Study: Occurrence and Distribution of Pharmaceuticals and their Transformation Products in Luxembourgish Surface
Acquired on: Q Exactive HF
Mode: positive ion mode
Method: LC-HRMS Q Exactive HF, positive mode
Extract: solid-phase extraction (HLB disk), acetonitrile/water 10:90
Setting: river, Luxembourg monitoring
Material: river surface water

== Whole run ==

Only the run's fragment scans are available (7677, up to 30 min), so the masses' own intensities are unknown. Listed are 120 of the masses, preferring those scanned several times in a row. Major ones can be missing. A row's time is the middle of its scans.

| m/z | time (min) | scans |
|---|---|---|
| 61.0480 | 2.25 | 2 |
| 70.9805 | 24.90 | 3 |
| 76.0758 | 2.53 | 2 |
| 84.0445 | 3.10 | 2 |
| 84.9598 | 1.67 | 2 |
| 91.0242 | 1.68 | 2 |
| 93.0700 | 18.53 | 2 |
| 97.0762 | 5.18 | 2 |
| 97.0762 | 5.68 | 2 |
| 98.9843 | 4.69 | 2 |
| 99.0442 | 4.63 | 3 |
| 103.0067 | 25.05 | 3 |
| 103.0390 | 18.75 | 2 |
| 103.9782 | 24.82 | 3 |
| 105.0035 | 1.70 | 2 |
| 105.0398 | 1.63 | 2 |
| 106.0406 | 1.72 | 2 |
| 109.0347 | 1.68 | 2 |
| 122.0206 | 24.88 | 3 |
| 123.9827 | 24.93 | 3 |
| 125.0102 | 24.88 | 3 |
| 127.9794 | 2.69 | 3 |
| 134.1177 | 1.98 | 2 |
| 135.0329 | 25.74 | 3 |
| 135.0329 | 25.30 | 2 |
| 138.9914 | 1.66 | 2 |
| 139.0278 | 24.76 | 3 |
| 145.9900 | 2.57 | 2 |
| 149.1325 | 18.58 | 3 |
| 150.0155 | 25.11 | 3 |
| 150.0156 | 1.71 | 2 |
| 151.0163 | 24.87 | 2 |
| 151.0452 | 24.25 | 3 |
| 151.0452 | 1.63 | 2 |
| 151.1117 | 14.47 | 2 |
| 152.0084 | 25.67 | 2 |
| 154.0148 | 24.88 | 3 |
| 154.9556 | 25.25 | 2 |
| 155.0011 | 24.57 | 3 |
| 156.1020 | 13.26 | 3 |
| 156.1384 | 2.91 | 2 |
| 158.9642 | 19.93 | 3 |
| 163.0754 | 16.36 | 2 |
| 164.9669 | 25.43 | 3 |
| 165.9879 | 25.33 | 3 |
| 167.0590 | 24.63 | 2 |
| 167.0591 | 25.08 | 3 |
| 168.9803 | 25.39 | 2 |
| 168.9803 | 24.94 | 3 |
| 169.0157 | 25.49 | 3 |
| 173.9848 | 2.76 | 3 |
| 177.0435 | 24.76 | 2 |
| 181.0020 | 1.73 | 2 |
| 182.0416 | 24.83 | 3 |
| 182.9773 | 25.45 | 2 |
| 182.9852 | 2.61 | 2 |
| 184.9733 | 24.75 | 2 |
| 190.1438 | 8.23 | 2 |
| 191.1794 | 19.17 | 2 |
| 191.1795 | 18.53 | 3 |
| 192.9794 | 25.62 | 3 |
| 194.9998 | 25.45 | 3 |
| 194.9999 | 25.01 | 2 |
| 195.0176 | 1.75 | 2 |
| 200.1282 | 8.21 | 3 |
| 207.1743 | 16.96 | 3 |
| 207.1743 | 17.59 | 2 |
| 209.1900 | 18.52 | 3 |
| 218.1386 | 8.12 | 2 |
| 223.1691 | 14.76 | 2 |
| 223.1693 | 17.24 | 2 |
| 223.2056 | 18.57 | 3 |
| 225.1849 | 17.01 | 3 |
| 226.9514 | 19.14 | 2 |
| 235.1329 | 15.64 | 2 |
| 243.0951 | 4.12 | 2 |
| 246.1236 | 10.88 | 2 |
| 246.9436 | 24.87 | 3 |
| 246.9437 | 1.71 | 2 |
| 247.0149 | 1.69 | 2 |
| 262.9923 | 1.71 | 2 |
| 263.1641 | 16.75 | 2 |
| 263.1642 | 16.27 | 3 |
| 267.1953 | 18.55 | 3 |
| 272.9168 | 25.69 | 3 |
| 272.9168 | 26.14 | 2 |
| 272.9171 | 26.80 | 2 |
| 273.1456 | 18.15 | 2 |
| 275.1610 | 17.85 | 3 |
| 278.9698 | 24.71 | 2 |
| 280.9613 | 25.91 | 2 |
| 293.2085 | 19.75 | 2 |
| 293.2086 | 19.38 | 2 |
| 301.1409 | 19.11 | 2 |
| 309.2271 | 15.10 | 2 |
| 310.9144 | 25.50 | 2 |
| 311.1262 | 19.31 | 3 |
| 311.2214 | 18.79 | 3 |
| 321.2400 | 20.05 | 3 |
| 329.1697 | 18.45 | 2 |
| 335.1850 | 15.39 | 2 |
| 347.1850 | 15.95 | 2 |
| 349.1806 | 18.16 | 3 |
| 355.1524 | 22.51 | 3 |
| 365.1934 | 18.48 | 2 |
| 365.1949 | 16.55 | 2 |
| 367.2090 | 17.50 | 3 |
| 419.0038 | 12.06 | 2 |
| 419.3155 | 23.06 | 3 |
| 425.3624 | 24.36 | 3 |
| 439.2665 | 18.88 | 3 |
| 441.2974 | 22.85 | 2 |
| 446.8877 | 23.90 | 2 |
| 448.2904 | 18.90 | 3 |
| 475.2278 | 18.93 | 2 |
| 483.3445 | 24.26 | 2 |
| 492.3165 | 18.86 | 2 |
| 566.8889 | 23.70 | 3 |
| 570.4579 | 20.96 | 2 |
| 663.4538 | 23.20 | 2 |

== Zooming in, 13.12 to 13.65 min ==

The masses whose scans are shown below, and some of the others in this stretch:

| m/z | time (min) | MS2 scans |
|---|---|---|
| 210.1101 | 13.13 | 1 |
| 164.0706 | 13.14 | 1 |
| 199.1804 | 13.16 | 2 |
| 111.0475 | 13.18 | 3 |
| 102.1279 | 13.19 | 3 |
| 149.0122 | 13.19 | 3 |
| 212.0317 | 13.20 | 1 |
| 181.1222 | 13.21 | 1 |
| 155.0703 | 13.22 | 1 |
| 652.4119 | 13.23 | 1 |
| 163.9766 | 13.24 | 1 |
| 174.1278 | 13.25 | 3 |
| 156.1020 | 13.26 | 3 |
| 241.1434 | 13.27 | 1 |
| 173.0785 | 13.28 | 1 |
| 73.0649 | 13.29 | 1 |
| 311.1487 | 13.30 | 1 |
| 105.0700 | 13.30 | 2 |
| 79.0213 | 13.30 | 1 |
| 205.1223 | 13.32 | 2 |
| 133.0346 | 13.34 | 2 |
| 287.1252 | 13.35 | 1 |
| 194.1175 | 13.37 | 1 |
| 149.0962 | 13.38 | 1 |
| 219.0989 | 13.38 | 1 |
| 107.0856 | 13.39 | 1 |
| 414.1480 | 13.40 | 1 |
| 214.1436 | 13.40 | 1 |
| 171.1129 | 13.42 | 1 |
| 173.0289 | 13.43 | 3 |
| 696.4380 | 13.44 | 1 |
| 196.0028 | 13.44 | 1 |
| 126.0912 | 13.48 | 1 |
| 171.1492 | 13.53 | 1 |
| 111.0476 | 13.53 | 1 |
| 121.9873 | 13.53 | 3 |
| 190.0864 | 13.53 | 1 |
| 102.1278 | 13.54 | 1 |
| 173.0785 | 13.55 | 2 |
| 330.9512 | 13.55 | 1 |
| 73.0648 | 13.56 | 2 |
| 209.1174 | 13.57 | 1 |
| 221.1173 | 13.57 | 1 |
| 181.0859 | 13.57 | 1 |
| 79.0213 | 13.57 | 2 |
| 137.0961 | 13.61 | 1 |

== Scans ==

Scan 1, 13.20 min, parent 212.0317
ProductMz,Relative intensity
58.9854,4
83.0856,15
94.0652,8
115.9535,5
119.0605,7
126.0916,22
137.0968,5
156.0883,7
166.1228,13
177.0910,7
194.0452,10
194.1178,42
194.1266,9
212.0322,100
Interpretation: No confident formula. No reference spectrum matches.

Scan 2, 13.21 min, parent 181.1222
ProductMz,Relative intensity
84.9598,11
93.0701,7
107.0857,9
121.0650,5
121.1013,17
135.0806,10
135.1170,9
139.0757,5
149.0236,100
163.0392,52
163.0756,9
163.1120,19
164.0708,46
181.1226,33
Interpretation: Ion formula C11H17O2+; adduct and structure open. Some main peaks are unassigned, so the spectrum may be mixed.

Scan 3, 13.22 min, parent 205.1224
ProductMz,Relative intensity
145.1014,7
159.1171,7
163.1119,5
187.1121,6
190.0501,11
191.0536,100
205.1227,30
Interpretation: Ion formula C13H17O2+; adduct and structure open. Some main peaks are unassigned, so the spectrum may be mixed.

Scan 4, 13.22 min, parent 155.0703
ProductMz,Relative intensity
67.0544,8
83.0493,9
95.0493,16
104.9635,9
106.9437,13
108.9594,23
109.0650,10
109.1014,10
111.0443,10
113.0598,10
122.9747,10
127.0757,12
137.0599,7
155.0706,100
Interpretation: Ion formula C8H11O3+; adduct and structure open. This scan alone may not settle the call.
Peak formulas, by exact mass: m/z 155.0706 C8H11O3+ (precursor); m/z 137.0599 C8H9O2+ loss of H2O; m/z 127.0757 C7H11O2+ loss of CO; m/z 113.0598 C6H9O2+ loss of C2H2O; m/z 111.0443 C6H7O2+ loss of C2H4O; m/z 109.0650 C7H9O+ loss of CH2O2; m/z 95.0493 C6H7O+ loss of C2H4O2; m/z 83.0493 C5H7O+ loss of C3H4O2; m/z 67.0544 C5H7+ loss of C3H4O3

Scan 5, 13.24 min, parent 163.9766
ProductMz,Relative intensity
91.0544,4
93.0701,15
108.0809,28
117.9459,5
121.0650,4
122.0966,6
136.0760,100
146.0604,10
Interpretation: Reads as inorganic or metal-containing ion. This scan alone may not settle the call.

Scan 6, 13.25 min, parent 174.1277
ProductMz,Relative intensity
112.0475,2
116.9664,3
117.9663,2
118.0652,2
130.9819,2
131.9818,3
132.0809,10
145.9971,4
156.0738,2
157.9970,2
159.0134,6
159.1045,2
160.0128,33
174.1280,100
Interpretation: Ion formula C12H16N+; adduct and structure open. This scan alone may not settle the call.

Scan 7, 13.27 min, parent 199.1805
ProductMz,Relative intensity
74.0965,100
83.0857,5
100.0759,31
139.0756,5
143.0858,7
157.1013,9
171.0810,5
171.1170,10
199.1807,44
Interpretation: [M+H]+ of C11H22N2O; a weak lead is 3-cyclohexyl-1,1-diethylurea, CCN(CC)C(=O)NC1CCCCC1 or something close to it. Likely class: Organic carbonic acids and derivatives.
Candidates for C11H22N2O [M+H]+, with the chance of each: 0.27 3-cyclohexyl-1,1-diethylurea, CCN(CC)C(=O)NC1CCCCC1; 0.73 other
Peak formulas, by exact mass: m/z 199.1807 C11H23N2O+ (precursor); m/z 100.0759 C5H10NO+ loss of C6H13N; m/z 83.0857 C6H11+ loss of C5H12N2O; m/z 74.0965 C4H12N+ loss of C7H11NO

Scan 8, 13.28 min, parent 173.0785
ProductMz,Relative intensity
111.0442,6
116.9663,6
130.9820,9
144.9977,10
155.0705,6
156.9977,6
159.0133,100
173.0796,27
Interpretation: Tentative composition C6H14NaO4+. Another ion of the same compound would help confirm this. Some main peaks are unassigned, so the spectrum may be mixed.

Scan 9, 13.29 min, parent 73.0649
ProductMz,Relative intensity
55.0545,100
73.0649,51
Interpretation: Ion C4H9O+, likely [M+H]+ of C4H8O; structure open. Likely class: Organooxygen compounds.
Candidates for C4H8O [M+H]+, with the chance of each: 0.47 Butanone, CCC(C)=O; 0.11 2-methylpropanal, CC(C)C=O; 0.42 other
Peak formulas, by exact mass: m/z 73.0649 C4H9O+ (precursor); m/z 55.0545 C4H7+ loss of H2O

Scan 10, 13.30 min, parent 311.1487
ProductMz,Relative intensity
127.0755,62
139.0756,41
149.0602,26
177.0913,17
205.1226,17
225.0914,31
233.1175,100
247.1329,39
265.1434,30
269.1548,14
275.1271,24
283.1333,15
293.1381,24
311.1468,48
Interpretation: Ion C16H23O6+, likely [M+H]+ of C16H22O6; structure open.
Peak formulas, by exact mass: m/z 311.1468 C16H23O6+ (precursor); m/z 293.1381 C16H21O5+ loss of H2O; m/z 265.1434 C15H21O4+ loss of CH2O2; m/z 247.1329 C15H19O3+ loss of CH2O2 + H2O; m/z 233.1175 C14H17O3+ loss of C2H6O3; m/z 225.0914 C15H13O2+; m/z 205.1226 C13H17O2+ loss of C3H6O4; m/z 177.0913 C11H13O2+ loss of C5H10O4; m/z 149.0602 C9H9O2+ loss of C7H14O4; m/z 139.0756 C8H11O2+ loss of C8H12O4; m/z 127.0755 C7H11O2+ loss of C9H12O4

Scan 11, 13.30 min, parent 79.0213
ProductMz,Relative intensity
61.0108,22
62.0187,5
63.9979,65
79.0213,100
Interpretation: Best structure, with high confidence: Dimethyl sulfoxide, C[S+](C)[O-] (C2H6OS, [M+H]+).
Candidates for C2H6OS [M+H]+, with the chance of each: 0.90 Dimethyl sulfoxide, C[S+](C)[O-]; 0.10 other
Peak formulas, by exact mass: m/z 79.0213 C2H7OS+ (precursor); m/z 61.0108 C2H5S+ loss of H2O

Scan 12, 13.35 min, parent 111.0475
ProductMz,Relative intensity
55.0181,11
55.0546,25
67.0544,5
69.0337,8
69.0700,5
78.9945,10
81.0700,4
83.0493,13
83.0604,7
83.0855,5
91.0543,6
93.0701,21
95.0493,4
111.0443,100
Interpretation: No confident formula. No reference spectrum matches.

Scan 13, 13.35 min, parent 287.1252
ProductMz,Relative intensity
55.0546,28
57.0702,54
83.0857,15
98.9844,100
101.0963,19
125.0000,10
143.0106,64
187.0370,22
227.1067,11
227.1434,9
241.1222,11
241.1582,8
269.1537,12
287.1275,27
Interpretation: Ion C10H24O7P+, likely [M+H]+ of C10H23O7P; structure open. Likely class: Organic phosphoric acids and derivatives.
Candidates for C10H23O7P [M+H]+, with the chance of each: 0.07 CCCCOCCOP(=O)(OCCO)OCCO (in silico); 0.04 CCCCOCCOP(=O)(O)OCCOCCO (in silico); 0.89 other
Peak formulas, by exact mass: m/z 287.1275 C10H24O7P+ (precursor); m/z 187.0370 C4H12O6P+ loss of C6H12O; m/z 143.0106 C2H8O5P+ loss of C8H16O2; m/z 125.0000 C2H6O4P+ loss of C8H18O3; m/z 101.0963 C6H13O+ loss of C4H11O6P; m/z 98.9844 H4O4P+ loss of C10H20O3; m/z 83.0857 C6H11+; m/z 57.0702 C4H9+; m/z 55.0546 C4H7+

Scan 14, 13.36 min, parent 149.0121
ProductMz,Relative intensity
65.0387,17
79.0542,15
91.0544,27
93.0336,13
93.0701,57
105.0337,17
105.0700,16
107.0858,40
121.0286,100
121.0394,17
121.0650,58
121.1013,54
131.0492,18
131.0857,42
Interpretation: No confident formula. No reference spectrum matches.

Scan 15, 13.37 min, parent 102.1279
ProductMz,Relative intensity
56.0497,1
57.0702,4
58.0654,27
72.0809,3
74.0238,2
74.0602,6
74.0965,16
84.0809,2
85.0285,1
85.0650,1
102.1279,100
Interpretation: [M+H]+ of C6H15N; best candidate, uncertain: Triethylamine, CCN(CC)CC. Likely class: Organonitrogen compounds.
Candidates for C6H15N [M+H]+, with the chance of each: 0.55 Triethylamine, CCN(CC)CC; 0.45 other
Peak formulas, by exact mass: m/z 102.1279 C6H16N+ (precursor); m/z 74.0965 C4H12N+ loss of C2H4; m/z 72.0809 C4H10N+ loss of C2H6; m/z 58.0654 C3H8N+ loss of C3H8; m/z 57.0702 C4H9+ loss of C2H7N

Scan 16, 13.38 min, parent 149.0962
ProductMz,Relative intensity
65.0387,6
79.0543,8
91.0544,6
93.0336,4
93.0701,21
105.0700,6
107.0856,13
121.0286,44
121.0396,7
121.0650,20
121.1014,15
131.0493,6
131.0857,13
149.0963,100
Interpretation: Ion formula C10H13O+; adduct and structure open.
Peak formulas, by exact mass: m/z 149.0963 C10H13O+ (precursor); m/z 131.0857 C10H11+ loss of H2O; m/z 121.1014 C9H13+ loss of CO; m/z 121.0650 C8H9O+ loss of C2H4; m/z 107.0856 C8H11+ loss of C2H2O; m/z 105.0700 C8H9+ loss of C2H4O; m/z 93.0701 C7H9+ loss of C3H4O; m/z 93.0336 C6H5O+ loss of C4H8; m/z 91.0544 C7H7+ loss of C3H6O; m/z 79.0543 C6H7+ loss of C4H6O; m/z 65.0387 C5H5+ loss of C5H8O

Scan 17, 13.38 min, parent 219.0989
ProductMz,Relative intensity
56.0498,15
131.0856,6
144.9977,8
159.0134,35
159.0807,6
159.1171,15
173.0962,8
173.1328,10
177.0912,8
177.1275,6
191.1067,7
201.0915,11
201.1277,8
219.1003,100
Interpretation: Ion formula C11H16NaO3+; adduct and structure open. Another ion of the same compound would help confirm this.

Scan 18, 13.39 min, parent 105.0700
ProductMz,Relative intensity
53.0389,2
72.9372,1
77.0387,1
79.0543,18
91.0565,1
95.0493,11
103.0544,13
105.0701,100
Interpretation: Ion formula C8H9+; adduct and structure open.

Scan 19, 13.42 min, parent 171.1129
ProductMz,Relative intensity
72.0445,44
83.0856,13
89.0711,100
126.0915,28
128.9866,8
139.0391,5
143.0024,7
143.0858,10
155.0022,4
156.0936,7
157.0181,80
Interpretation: Tentative composition C8H15N2O2+.
Peak formulas, by exact mass: m/z 126.0915 C7H12NO+ loss of CH3NO; m/z 89.0711 C3H9N2O+ loss of C5H6O; m/z 83.0856 C6H11+ loss of C2H4N2O2; m/z 72.0445 C3H6NO+ loss of C5H9NO

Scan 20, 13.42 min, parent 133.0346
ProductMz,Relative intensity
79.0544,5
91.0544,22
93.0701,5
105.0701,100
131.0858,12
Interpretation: No confident formula. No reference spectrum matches.

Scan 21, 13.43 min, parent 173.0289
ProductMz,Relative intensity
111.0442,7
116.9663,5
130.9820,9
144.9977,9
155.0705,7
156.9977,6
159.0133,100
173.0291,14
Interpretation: No confident formula. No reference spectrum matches.

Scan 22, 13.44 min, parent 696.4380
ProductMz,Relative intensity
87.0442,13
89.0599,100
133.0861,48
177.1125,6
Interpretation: Likely HO-PEG15-OH, OCCOCCOCCOCCOCCOCCOCCOCCOCCOCCOCCOCCOCCOCCOCCO (C30H62O16, [M+NH4]+). Likely class: Organooxygen compounds.
Candidates for C30H62O16 [M+NH4]+, with the chance of each: 0.89 HO-PEG15-OH, OCCOCCOCCOCCOCCOCCOCCOCCOCCOCCOCCOCCOCCOCCOCCO; 0.11 other
Peak formulas, by exact mass: m/z 177.1125 C8H17O4+ from *CCOCCOCCOCCO; m/z 133.0861 C6H13O3+ from *CCOCCOCCO; m/z 89.0599 C4H9O2+ from *CCOCCO; m/z 87.0442 C4H7O2+

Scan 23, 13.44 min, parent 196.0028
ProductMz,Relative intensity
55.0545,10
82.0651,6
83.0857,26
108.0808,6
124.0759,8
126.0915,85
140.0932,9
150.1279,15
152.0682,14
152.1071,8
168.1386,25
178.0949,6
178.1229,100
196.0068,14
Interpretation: Reads as iron adduct ion (FeC4H12O5+). This scan alone may not settle the call.

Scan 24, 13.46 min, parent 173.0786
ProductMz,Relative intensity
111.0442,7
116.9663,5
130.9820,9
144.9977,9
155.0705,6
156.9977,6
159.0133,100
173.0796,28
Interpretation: Tentative composition C6H14NaO4+. Another ion of the same compound would help confirm this. Some main peaks are unassigned, so the spectrum may be mixed.

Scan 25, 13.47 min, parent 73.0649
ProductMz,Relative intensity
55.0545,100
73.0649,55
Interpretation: Ion C4H9O+, likely [M+H]+ of C4H8O; structure open. Likely class: Organooxygen compounds.
Candidates for C4H8O [M+H]+, with the chance of each: 0.47 Butanone, CCC(C)=O; 0.11 2-methylpropanal, CC(C)C=O; 0.42 other
Peak formulas, by exact mass: m/z 73.0649 C4H9O+ (precursor); m/z 55.0545 C4H7+ loss of H2O

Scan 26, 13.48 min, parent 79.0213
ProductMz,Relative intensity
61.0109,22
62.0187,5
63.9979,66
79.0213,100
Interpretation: Best structure, with high confidence: Dimethyl sulfoxide, C[S+](C)[O-] (C2H6OS, [M+H]+).
Candidates for C2H6OS [M+H]+, with the chance of each: 0.90 Dimethyl sulfoxide, C[S+](C)[O-]; 0.10 other
Peak formulas, by exact mass: m/z 79.0213 C2H7OS+ (precursor); m/z 61.0109 C2H5S+ loss of H2O

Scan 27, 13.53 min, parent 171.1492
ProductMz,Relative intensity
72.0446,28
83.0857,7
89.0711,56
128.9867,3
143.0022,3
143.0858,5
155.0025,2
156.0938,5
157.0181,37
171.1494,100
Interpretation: [M+H]+ of C9H18N2O; best candidate, uncertain: 3-Cyclohexyl-1,1-dimethylurea, CN(C)C(=O)NC1CCCCC1.
Candidates for C9H18N2O [M+H]+, with the chance of each: 0.52 3-Cyclohexyl-1,1-dimethylurea, CN(C)C(=O)NC1CCCCC1; 0.48 other
Peak formulas, by exact mass: m/z 171.1494 C9H19N2O+ (precursor); m/z 89.0711 C3H9N2O+ loss of C6H10; m/z 83.0857 C6H11+ loss of C3H8N2O; m/z 72.0446 C3H6NO+ loss of C6H13N

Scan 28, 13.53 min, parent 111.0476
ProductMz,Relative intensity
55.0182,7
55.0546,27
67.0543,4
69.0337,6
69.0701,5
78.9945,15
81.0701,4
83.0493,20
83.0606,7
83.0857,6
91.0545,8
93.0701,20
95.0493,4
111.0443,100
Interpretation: No confident formula. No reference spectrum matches.

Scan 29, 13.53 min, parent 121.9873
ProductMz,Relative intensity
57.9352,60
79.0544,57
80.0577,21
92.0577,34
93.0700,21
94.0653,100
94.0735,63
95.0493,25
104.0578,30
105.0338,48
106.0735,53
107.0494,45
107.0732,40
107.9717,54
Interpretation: No confident formula. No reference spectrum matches.

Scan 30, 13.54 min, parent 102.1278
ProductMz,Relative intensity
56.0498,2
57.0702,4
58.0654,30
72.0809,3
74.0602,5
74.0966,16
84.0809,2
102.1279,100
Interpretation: [M+H]+ of C6H15N; best candidate, uncertain: Triethylamine, CCN(CC)CC. Likely class: Organonitrogen compounds.
Candidates for C6H15N [M+H]+, with the chance of each: 0.55 Triethylamine, CCN(CC)CC; 0.45 other
Peak formulas, by exact mass: m/z 102.1279 C6H16N+ (precursor); m/z 74.0966 C4H12N+ loss of C2H4; m/z 72.0809 C4H10N+ loss of C2H6; m/z 58.0654 C3H8N+ loss of C3H8; m/z 57.0702 C4H9+ loss of C2H7N

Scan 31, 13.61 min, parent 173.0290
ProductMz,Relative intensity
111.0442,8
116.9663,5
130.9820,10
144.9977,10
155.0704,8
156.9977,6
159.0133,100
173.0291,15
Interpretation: No confident formula. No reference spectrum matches.

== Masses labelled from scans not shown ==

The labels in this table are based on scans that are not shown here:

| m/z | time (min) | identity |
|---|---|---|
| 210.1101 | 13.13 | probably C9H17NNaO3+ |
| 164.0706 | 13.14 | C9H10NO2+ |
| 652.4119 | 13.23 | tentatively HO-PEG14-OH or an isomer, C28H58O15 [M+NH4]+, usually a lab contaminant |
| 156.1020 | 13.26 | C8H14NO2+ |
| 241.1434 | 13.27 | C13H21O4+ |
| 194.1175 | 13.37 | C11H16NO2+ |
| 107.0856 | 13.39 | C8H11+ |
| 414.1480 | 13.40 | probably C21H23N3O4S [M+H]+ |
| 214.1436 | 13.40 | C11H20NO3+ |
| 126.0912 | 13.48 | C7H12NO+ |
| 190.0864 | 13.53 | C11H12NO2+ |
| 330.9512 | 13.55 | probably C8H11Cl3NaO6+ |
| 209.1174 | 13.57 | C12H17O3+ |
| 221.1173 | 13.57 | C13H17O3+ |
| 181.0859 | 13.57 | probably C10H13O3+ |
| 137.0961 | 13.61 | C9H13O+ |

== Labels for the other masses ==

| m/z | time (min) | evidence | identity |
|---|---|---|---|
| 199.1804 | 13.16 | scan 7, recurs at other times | tentatively 3-cyclohexyl-1,1-diethylurea or an isomer, C11H22N2O [M+H]+ (perhaps background, or a peak's tail) |
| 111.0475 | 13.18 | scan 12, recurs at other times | no label (perhaps background, or a peak's tail) |
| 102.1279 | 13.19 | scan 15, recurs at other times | tentatively Triethylamine, C6H15N [M+H]+, usually a lab contaminant (perhaps background, or a peak's tail) |
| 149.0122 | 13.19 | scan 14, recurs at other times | no label (perhaps background, or a peak's tail) |
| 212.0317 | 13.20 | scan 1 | no label |
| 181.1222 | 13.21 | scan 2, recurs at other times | probably C11H17O2+ (the spectrum may be mixed) (perhaps background, or a peak's tail) |
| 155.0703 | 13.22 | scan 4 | probably C8H11O3+ |
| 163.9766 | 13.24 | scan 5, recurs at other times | probably an inorganic or metal-containing ion (perhaps background, or a peak's tail) |
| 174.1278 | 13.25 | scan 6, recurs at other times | probably C12H16N+ (perhaps background, or a peak's tail) |
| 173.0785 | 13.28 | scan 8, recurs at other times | tentatively C6H14NaO4+ (the spectrum may be mixed) (perhaps background, or a peak's tail) |
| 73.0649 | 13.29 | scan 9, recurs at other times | probably C4H8O [M+H]+ (perhaps background, or a peak's tail) |
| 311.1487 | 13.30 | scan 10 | probably C16H22O6 [M+H]+ |
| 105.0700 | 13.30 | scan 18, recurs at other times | probably C8H9+ (perhaps background, or a peak's tail) |
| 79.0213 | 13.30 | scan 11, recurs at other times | Dimethyl sulfoxide, C2H6OS [M+H]+, usually a lab contaminant (perhaps background, or a peak's tail) |
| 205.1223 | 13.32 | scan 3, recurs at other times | probably C13H17O2+ (the spectrum may be mixed) (perhaps background, or a peak's tail) |
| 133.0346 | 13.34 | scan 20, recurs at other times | no label (perhaps background, or a peak's tail) |
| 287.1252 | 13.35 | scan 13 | probably C10H23O7P [M+H]+ |
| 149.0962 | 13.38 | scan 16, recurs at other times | C10H13O+ (perhaps background, or a peak's tail) |
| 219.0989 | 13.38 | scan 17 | probably C11H16NaO3+ |
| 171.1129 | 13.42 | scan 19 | tentatively C8H15N2O2+ |
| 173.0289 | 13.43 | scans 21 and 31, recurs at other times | no label (perhaps background, or a peak's tail) |
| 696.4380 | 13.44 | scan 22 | likely HO-PEG15-OH, C30H62O16 [M+NH4]+, usually a lab contaminant |
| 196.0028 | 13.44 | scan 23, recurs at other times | probably an iron adduct ion (perhaps background, or a peak's tail) |
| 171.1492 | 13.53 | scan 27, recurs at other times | tentatively 3-Cyclohexyl-1,1-dimethylurea, C9H18N2O [M+H]+ (perhaps background, or a peak's tail) |
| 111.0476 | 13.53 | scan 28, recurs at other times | no label (perhaps background, or a peak's tail) |
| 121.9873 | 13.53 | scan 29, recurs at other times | no label (perhaps background, or a peak's tail) |
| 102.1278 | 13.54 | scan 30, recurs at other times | tentatively Triethylamine, C6H15N [M+H]+, usually a lab contaminant (perhaps background, or a peak's tail) |
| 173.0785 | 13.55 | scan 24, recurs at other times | tentatively C6H14NaO4+ (the spectrum may be mixed) (perhaps background, or a peak's tail) |
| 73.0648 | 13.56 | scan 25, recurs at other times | probably C4H8O [M+H]+ (perhaps background, or a peak's tail) |
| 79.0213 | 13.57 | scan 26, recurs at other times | Dimethyl sulfoxide, C2H6OS [M+H]+, usually a lab contaminant (perhaps background, or a peak's tail) |